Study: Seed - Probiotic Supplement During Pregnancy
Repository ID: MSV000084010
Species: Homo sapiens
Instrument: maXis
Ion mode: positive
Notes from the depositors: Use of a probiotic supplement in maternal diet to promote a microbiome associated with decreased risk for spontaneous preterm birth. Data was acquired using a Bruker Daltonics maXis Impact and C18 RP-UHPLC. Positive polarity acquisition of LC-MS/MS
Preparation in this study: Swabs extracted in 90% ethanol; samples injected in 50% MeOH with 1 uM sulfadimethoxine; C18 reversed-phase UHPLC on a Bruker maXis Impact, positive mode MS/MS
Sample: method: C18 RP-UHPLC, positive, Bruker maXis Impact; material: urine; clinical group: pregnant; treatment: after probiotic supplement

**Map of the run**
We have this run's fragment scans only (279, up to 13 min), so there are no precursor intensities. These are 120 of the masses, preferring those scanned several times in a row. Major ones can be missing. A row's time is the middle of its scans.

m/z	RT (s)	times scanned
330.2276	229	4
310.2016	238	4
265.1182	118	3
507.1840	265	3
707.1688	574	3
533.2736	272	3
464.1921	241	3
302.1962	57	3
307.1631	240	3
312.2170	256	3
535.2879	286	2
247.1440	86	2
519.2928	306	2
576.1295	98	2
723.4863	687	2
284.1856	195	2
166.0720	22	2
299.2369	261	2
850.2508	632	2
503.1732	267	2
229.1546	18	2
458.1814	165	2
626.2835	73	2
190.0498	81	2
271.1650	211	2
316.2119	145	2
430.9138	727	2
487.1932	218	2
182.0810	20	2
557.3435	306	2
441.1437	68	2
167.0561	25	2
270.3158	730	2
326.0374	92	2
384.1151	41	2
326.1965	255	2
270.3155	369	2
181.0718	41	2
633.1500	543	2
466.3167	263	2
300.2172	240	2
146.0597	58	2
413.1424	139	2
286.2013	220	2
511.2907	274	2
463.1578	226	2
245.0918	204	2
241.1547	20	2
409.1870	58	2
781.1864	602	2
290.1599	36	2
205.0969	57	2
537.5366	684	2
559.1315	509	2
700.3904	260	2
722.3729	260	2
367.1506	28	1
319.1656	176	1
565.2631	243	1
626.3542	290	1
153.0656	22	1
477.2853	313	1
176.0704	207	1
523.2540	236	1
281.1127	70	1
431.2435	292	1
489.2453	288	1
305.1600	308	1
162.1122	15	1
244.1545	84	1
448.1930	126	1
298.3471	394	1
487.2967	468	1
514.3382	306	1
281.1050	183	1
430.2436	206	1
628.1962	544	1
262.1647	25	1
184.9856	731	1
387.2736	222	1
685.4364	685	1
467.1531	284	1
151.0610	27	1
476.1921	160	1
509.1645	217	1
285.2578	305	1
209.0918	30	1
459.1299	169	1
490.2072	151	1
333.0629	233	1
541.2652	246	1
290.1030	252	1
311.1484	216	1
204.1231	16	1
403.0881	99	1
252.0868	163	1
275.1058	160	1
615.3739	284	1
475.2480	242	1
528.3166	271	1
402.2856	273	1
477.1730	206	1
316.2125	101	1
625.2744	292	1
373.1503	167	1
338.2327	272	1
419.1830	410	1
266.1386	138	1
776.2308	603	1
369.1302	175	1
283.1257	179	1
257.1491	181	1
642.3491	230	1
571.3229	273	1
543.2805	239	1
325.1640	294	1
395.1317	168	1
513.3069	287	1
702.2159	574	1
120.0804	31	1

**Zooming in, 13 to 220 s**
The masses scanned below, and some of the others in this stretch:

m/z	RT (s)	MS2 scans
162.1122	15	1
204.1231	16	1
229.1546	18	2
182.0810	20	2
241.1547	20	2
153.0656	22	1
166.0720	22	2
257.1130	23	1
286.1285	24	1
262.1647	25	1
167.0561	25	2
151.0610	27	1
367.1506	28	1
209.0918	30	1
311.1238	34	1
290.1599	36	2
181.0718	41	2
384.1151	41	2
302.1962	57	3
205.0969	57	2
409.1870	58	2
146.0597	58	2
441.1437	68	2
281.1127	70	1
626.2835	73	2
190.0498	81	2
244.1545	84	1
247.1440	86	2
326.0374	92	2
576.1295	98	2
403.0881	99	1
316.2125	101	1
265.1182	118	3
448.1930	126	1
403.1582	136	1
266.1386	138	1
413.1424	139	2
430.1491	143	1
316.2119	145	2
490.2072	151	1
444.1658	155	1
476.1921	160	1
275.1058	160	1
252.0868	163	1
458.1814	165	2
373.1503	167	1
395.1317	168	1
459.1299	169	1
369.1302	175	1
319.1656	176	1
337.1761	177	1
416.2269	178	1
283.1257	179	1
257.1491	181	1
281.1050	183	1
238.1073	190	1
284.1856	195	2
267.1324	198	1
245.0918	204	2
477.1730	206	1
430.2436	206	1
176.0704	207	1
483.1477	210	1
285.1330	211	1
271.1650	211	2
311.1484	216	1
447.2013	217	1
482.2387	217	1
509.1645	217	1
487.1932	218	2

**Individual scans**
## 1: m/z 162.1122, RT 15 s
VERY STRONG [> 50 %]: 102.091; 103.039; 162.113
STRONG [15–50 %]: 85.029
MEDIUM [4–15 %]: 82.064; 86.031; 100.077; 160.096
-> Ion formula C7H16NO3+; adduct and structure open.
Annotated peaks:
85.029 C4H5O2+
102.091 C5H12NO+ (loss of C2H4O2)
103.039 C4H7O3+ (loss of C3H9N)
162.113 precursor

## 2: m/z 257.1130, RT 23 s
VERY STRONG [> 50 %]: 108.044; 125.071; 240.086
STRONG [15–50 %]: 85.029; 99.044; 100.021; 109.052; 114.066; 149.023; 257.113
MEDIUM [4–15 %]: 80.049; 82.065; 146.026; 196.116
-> Likely formula C11H16N2O5 ([M+H]+, ion C11H17N2O5+).
Candidates for C11H16N2O5 [M+H]+, with the chance of each:
1-(beta-Ribofuranosyl)-1,4-dihydronicotinamide, NC(=O)C1=CN(C2OC(CO)C(O)C2O)C=CC1 49%
other 51%
Annotated peaks:
80.049 C5H6N+
82.065 C5H8N+
85.029 C4H5O2+
99.044 C5H7O2+
108.044 C6H6NO+
109.052 C6H7NO+•
125.071 C6H9N2O+
149.023 C8H5O3+
240.086 C11H14NO5+ (loss of NH3)
257.113 precursor

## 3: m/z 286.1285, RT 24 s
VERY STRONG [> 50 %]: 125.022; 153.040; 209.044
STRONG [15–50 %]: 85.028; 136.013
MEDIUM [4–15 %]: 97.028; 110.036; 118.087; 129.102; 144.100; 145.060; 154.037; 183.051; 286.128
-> Ion formula C13H20NO6+; adduct and structure open.
Annotated peaks:
85.028 C4H5O2+
97.028 C5H5O2+
125.022 C6H5O3+
209.044 C10H9O5+
286.128 precursor

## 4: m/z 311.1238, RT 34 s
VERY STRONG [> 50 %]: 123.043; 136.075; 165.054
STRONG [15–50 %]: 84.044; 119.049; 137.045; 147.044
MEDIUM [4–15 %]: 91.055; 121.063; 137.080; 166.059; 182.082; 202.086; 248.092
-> [M+H]+, C14H18N2O6, C(N)(CCC(=O)NC(Cc1ccc(O)cc1)C(=O)O)C(=O)O, Glutamyltyrosine [level 2] Isomers are not excluded.
Annotated peaks:
84.044 C4H6NO+
119.049 C8H7O+
123.043 C7H7O2+
136.075 C8H10NO+ tyrosine immonium
147.044 C9H7O2+
165.054 C9H9O3+ (*C(Cc1ccc(O)cc1)C(=O)O)
182.082 C9H12NO3+ (*NC(Cc1ccc(O)cc1)C(=O)O)
202.086 C12H12NO2+

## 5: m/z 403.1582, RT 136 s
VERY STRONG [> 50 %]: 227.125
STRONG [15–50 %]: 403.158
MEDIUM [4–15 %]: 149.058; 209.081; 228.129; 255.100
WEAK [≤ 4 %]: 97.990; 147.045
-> Tentative composition C16H28NaO10+.
Annotated peaks:
209.081 C11H13O4+
227.125 C10H20NaO4+
403.158 precursor

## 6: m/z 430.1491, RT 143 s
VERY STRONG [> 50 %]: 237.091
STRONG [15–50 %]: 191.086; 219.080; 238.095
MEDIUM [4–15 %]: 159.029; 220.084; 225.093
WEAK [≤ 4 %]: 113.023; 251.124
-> Ion formula C22H24NO8+; adduct and structure open.
Annotated peaks:
159.029 C6H7O5+
219.080 C16H11O+
237.091 C16H13O2+

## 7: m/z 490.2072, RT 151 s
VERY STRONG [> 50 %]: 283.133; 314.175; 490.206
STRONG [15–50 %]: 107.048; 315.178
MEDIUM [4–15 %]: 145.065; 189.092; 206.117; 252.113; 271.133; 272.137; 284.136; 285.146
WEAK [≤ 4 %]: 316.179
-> Likely formula C25H31NO9 ([M+H]+, ion C25H32NO9+).
Annotated peaks:
107.048 C7H7O+
145.065 C10H9O+
206.117 C12H16NO2+
271.133 C17H19O3+
283.133 C18H19O3+
314.175 C19H24NO3+
490.206 precursor

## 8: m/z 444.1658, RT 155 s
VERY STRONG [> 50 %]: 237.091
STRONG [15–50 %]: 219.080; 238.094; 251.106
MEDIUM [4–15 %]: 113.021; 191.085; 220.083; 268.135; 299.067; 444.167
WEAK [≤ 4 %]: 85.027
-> Ion formula C23H26NO8+; adduct and structure open. Class: Aporphines.
Annotated peaks:
191.085 C15H11+
219.080 C16H11O+
237.091 C16H13O2+
251.106 C17H15O2+
444.167 precursor

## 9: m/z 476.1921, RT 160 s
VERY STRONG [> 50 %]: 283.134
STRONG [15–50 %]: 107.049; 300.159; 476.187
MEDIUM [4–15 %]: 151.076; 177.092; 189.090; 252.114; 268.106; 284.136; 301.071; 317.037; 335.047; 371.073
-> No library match. No confident formula. Mass differences fit C6H8O6 to 300.159. Fragments with one fitting formula: 107.049 C7H7O+.

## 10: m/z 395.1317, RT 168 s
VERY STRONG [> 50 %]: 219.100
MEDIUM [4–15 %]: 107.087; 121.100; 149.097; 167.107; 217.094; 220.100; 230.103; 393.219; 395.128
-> Tentative composition C17H24NaO9+.
Annotated peaks:
121.100 C9H13+
149.097 C10H13O+
167.107 C10H15O2+
219.100 C11H16NaO3+
395.128 precursor

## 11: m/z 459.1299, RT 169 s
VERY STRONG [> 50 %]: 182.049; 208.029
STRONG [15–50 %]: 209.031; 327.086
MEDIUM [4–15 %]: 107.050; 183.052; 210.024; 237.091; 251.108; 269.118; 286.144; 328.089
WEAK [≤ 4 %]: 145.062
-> [M+H]+ of C16H22N6O8S, probably CSc1nc(NC(=O)NC(C(=O)O)C(C)O)c2ncn(C3OC(CO)C(O)C3O)c2n1.
Candidates for C16H22N6O8S [M+H]+, with the chance of each:
CSc1nc(NC(=O)NC(C(=O)O)C(C)O)c2ncn(C3OC(CO)C(O)C3O)c2n1 73%
other 27%
Annotated peaks:
182.049 C6H8N5S+
208.029 C7H6N5OS+
210.024 C5H8NO8+
269.118 C10H17N6OS+
327.086 C11H15N6O4S+ (*n1cnc2c(NC(=O)NC(C(=O)O)C(C)O)nc(SC)nc21)

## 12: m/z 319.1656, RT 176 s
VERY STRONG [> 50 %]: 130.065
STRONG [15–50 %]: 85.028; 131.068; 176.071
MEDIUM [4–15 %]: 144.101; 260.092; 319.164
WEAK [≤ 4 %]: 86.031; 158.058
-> [M+H]+ of C17H22N2O4; best candidate, uncertain: C[N+](C)(C)CC(CC(=O)[O-])OC(=O)Cc1c[nH]c2ccccc12.
Candidates for C17H22N2O4 [M+H]+, with the chance of each:
C[N+](C)(C)CC(CC(=O)[O-])OC(=O)Cc1c[nH]c2ccccc12 64%
other 36%
Annotated peaks:
85.028 C4H5O2+
130.065 C9H8N+
144.101 C7H14NO2+
176.071 C10H10NO2+
319.164 precursor

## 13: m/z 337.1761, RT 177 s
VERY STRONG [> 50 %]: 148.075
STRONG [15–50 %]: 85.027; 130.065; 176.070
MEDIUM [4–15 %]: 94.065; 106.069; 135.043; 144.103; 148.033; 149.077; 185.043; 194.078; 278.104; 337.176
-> Tentative composition C17H25N2O5+. This ion alone may not settle the call.
Annotated peaks:
94.065 C6H8N+
130.065 C9H8N+
135.043 C8H7O2+
148.075 C9H10NO+
176.070 C10H10NO2+
337.176 precursor

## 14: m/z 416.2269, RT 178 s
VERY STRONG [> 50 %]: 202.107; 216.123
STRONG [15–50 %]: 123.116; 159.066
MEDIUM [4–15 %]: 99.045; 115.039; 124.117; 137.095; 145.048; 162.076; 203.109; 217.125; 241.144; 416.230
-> Likely formula C20H33NO8 ([M+H]+, ion C20H34NO8+).
Candidates for C20H33NO8 [M+H]+, with the chance of each:
COC(=O)CCC(=O)OC1CC(C)(C)N(CCOC(=O)CCC(=O)O)C(C)(C)C1 (in silico) 21%
other 79%
Annotated peaks:
99.045 C5H7O2+
115.039 C5H7O3+
123.116 C9H15+
137.095 C9H13O+
162.076 C6H12NO4+
202.107 C9H16NO4+
216.123 C10H18NO4+
416.230 precursor

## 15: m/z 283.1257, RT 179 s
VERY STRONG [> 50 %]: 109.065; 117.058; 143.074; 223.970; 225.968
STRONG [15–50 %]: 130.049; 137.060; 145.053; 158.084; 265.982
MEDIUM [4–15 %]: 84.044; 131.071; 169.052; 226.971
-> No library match. No confident formula. Fragments with one fitting formula: 130.049 C5H8NO3+, 109.065 C7H9O+, 84.044 C4H6NO+.

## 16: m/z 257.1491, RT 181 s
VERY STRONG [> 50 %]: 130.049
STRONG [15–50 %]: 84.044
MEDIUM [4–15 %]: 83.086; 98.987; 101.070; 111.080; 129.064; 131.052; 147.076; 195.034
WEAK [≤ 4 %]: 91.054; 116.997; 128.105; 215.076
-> Likely formula C12H20N2O4 ([M+H]+, ion C12H21N2O4+). Class: Carboxylic acids and derivatives.
Candidates for C12H20N2O4 [M+H]+, with the chance of each:
N(2)-[(2E)-3-methylhex-2-enoyl]-glutamine, CCCC(C)=CC(=O)NC(CCC(N)=O)C(=O)O 17%
5-amino-2-(hept-2-enoylamino)-5-oxopentanoic acid, CCCCC=CC(=O)NC(CCC(N)=O)C(=O)O (in silico) 6%
other 77%
Annotated peaks:
83.086 C6H11+
84.044 C4H6NO+
111.080 C7H11O+
130.049 C5H8NO3+
147.076 C5H11N2O3+

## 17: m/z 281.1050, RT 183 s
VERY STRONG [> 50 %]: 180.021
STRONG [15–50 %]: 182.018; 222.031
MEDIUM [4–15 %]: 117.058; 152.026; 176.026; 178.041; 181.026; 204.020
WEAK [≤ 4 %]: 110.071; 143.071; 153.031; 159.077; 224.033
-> Ion formula C14H18ClN2O2+; adduct and structure open. Class: Carboxylic acids and derivatives.
Annotated peaks:
152.026 C8H7ClN+
176.026 C10H7ClN+
178.041 C10H9ClN+
180.021 C9H7ClNO+
222.031 C11H9ClNO2+ (loss of C3H9N)

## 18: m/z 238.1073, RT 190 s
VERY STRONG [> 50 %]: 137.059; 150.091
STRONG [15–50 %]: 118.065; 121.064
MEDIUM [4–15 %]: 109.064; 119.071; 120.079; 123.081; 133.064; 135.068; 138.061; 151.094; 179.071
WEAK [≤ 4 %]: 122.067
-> Likely formula C12H15NO4 ([M+H]+, ion C12H16NO4+).
Annotated peaks:
109.064 C7H9O+
118.065 C8H8N+
121.064 C8H9O+
123.081 C8H11O+
133.064 C9H9O+
137.059 C8H9O2+
150.091 C9H12NO+ (loss of C3H4O3)

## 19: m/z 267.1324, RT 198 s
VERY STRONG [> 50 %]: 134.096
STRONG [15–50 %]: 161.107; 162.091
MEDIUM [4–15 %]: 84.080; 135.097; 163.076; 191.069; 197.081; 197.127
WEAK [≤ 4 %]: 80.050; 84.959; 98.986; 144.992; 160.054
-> Likely formula C13H18N2O4 ([M+H]+, ion C13H19N2O4+). This scan alone may not settle the call.
Candidates for C13H18N2O4 [M+H]+, with the chance of each:
CC(=O)NC(CCCCn1cccc1C=O)C(=O)O (in silico) 14%
other 86%
Annotated peaks:
84.080 C5H10N+
134.096 C9H12N+
161.107 C10H13N2+
162.091 C10H12NO+
163.076 C10H11O2+
191.069 C11H11O3+ (loss of C2H8N2O)
197.081 C10H13O4+ (loss of C3H6N2)

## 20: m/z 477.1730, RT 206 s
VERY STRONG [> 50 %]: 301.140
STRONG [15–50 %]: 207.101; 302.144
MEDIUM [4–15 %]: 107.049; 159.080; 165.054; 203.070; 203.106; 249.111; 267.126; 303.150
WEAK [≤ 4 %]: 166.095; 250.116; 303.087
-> Tentatively alpha-CEHC glucuronide, Cc1c(C)c2c(c(C)c1OC1OC(C(=O)O)C(O)C(O)C1O)CCC(C)(CCC(=O)O)O2 or a related isomer (C22H30O10, [M+Na]+).
Annotated peaks:
107.049 C7H7O+
159.080 C11H11O+
165.054 C9H9O3+
203.070 C12H11O3+
203.106 C13H15O2+
207.101 C12H15O3+
249.111 C14H17O4+
301.140 C16H22NaO4+

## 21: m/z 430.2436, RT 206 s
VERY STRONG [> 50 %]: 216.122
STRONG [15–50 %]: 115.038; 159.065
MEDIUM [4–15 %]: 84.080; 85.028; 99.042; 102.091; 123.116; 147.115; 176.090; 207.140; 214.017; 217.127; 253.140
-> [M+H]+ of C21H35NO8, probably COC(=O)CCC(=O)OCCN1C(C)(C)CC(OC(=O)CCC(=O)OC)CC1(C)C.
Candidates for C21H35NO8 [M+H]+, with the chance of each:
COC(=O)CCC(=O)OCCN1C(C)(C)CC(OC(=O)CCC(=O)OC)CC1(C)C 77%
other 23%
Annotated peaks:
84.080 C5H10N+ tetrahydropyridinium (piperidine type)
85.028 C4H5O2+
102.091 C5H12NO+
115.038 C5H7O3+ (*C(=O)CCC(=O)OC)
123.116 C9H15+
159.065 C7H11O4+ (*CCOC(=O)CCC(=O)OC)
216.122 C10H18NO4+

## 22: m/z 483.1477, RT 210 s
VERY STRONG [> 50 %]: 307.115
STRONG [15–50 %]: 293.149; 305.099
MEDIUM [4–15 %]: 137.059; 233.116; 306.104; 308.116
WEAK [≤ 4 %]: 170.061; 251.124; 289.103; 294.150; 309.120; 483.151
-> Tentative composition C20H28NaO12+.
Annotated peaks:
137.059 C8H9O2+
233.116 C14H17O3+
305.099 C14H18NaO6+
307.115 C14H20NaO6+
483.151 precursor

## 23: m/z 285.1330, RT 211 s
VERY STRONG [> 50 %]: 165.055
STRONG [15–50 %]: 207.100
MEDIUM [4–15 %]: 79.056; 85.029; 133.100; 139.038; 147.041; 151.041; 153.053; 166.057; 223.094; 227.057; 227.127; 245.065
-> Likely formula C14H20O6 ([M+H]+, ion C14H21O6+). This scan alone may not settle the call.
Annotated peaks:
85.029 C4H5O2+
133.100 C10H13+
139.038 C7H7O3+
165.055 C9H9O3+
207.100 C12H15O3+ (loss of C2H6O3)
227.127 C12H19O4+ (loss of C2H2O2)

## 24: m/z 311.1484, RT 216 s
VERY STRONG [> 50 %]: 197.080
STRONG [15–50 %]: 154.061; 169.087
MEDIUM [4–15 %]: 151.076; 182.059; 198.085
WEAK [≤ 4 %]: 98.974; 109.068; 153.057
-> Ion formula C16H23O6+; adduct and structure open. This scan alone may not settle the call.
Candidates for C16H22O6 [M+H]+, with the chance of each:
CC1=C(C(=O)O)OC2OC3(C)CCC4C(C)CCC1C24OO3 16%
CC1CCC2C(C3CO3)C(=O)OC3OC4(C)CCC1C32OO4 8%
other 76%
Annotated peaks:
151.076 C9H11O2+
154.061 C8H10O3+•
197.080 C10H13O4+

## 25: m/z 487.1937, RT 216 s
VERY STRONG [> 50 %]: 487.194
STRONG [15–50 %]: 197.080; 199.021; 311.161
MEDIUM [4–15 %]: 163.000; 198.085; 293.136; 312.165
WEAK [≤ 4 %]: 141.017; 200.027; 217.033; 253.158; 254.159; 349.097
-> Tentatively 16-Glucuronide-estriol, CC12CCC3c4ccc(O)cc4CCC3C1CC(OC1OC(C(=O)O)C(O)C(O)C1O)C2O or a related isomer (C24H32O9, [M+Na]+).
Annotated peaks:
141.017 C6H5O4+
163.000 C6H4NaO4+
197.080 C10H13O4+
199.021 C6H8NaO6+
217.033 C8H9O7+
253.158 C18H21O+
311.161 C18H24NaO3+
487.194 precursor

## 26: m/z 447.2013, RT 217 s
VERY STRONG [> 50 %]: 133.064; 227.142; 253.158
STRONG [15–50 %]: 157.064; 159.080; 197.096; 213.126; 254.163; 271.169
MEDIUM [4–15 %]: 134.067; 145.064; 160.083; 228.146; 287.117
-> Ion formula C24H31O8+; adduct and structure open.
Annotated peaks:
133.064 C9H9O+
145.064 C10H9O+
157.064 C11H9O+
159.080 C11H11O+
197.096 C14H13O+
227.142 C16H19O+
253.158 C18H21O+
271.169 C18H23O2+

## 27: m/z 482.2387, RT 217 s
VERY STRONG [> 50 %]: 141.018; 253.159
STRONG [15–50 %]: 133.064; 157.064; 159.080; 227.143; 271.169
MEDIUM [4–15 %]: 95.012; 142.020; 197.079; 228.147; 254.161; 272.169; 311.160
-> Appears at about the same time as scan 25, and the two masses fit one molecule, C24H32O9, as [M+Na]+ there and [M+NH4]+ here. 16-Glucuronide-estriol, CC12CCC3c4ccc(O)cc4CCC3C1CC(OC1OC(C(=O)O)C(O)C(O)C1O)C2O or a close isomer (C24H32O9, [M+NH4]+).
Candidates for C24H32O9 [M+NH4]+, with the chance of each:
16-Glucuronide-estriol, CC12CCC3c4ccc(O)cc4CCC3C1CC(OC1OC(C(=O)O)C(O)C(O)C1O)C2O 25%
16alpha,17alpha-estriol 17-O-(beta-glucuronate), CC12CCC3c4ccc(O)cc4CCC3C1CC(O)C2OC1OC(C(=O)O)C(O)C(O)C1O 22%
estriol 3-glucuronide, CC12CCC3c4ccc(OC5OC(C(=O)O)C(O)C(O)C5O)cc4CCC3C1CC(O)C2O 17%
CC12CCC3c4ccc(O)cc4CCC3C1CCC2(O)OC1OC(C(=O)O)C(O)C(O)C1O 5%
other 31%
Annotated peaks:
95.012 C5H3O2+
133.064 C9H9O+
141.018 C6H5O4+
157.064 C11H9O+
159.080 C11H11O+
227.143 C16H19O+
253.159 C18H21O+
271.169 C18H23O2+

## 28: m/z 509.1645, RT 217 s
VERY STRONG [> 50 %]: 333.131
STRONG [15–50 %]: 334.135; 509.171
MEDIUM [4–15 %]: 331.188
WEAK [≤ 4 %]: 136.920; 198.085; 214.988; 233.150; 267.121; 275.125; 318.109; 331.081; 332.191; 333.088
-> Tentative composition C22H30NaO12+.
Annotated peaks:
331.188 C18H28NaO4+
333.131 C16H22NaO6+

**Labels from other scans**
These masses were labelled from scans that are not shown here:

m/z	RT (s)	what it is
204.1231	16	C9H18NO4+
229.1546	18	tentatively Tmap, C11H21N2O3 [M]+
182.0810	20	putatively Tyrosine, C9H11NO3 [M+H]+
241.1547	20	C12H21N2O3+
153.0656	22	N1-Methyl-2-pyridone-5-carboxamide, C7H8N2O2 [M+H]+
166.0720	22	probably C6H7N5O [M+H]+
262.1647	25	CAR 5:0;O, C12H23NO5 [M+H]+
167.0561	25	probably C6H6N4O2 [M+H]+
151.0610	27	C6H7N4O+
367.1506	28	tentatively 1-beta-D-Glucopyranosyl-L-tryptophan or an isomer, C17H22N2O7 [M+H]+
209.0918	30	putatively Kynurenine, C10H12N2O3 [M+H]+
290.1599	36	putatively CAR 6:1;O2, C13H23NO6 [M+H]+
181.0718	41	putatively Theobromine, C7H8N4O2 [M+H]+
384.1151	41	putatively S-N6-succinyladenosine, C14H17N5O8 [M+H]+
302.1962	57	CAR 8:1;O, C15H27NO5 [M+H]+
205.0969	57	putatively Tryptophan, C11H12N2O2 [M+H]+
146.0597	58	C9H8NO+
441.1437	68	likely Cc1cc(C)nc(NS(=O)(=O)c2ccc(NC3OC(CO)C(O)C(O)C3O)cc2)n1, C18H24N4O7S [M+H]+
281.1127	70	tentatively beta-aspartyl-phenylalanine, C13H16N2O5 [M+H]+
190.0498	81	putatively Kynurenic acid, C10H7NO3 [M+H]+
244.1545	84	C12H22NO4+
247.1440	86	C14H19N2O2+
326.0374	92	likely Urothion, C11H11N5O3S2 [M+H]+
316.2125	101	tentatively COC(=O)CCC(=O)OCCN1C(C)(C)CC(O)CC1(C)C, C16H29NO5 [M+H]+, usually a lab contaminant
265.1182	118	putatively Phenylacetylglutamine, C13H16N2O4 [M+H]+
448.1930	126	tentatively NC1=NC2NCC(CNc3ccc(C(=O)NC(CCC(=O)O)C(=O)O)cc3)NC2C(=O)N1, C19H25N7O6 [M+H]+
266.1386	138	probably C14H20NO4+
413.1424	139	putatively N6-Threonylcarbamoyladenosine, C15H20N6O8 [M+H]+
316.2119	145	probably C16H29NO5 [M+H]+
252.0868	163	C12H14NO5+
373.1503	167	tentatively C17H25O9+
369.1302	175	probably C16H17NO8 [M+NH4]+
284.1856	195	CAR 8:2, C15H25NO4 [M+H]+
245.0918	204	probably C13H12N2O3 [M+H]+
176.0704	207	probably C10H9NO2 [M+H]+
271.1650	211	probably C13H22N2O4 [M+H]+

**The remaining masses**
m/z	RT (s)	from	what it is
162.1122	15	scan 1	C7H16NO3+
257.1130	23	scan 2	probably C11H16N2O5 [M+H]+
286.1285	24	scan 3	C13H20NO6+
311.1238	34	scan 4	putatively Glutamyltyrosine, C14H18N2O6 [M+H]+
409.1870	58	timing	probably [2M+H]+ of the molecule that gives 205.0969 (putatively Tryptophan)
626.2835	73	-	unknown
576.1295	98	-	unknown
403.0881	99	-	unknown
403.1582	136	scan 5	tentatively C16H28NaO10+
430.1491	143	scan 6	C22H24NO8+
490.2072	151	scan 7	probably C25H31NO9 [M+H]+
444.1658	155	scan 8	C23H26NO8+
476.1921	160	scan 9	unknown
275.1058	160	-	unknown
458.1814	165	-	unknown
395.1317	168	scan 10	tentatively C17H24NaO9+
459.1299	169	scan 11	likely CSc1nc(NC(=O)NC(C(=O)O)C(C)O)c2ncn(C3OC(CO)C(O)C3O)c2n1, C16H22N6O8S [M+H]+
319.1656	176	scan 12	tentatively C[N+](C)(C)CC(CC(=O)[O-])OC(=O)Cc1c[nH]c2ccccc12, C17H22N2O4 [M+H]+
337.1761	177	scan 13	tentatively C17H25N2O5+
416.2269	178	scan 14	probably C20H33NO8 [M+H]+
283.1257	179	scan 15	unknown
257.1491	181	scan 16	probably C12H20N2O4 [M+H]+
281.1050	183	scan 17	C14H18ClN2O2+
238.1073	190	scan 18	probably C12H15NO4 [M+H]+
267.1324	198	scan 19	probably C13H18N2O4 [M+H]+
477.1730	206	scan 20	tentatively alpha-CEHC glucuronide or an isomer, C22H30O10 [M+Na]+
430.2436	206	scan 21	likely COC(=O)CCC(=O)OCCN1C(C)(C)CC(OC(=O)CCC(=O)OC)CC1(C)C, C21H35NO8 [M+H]+, usually a lab contaminant
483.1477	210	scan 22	tentatively C20H28NaO12+
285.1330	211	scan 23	probably C14H20O6 [M+H]+
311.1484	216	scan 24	probably C16H23O6+
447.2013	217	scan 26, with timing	probably [M+H-H2O]+ of the molecule that gives 482.2387 (16-Glucuronide-estriol or an isomer)
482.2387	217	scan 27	16-Glucuronide-estriol or an isomer, C24H32O9 [M+NH4]+
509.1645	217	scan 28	tentatively C22H30NaO12+
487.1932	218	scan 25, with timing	probably [M+Na]+ of the molecule that gives 482.2387 (16-Glucuronide-estriol or an isomer)

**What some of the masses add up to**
- At 57 s, 2 masses probably come from one molecule, putatively Tryptophan (C11H12N2O2): 205.0969 [M+H]+ and 409.1870 [2M+H]+.
- At 217 s, 3 masses probably come from one molecule, 16-Glucuronide-estriol or an isomer (C24H32O9): 482.2387 [M+NH4]+, 487.1932 [M+Na]+ and 447.2013 [M+H-H2O]+.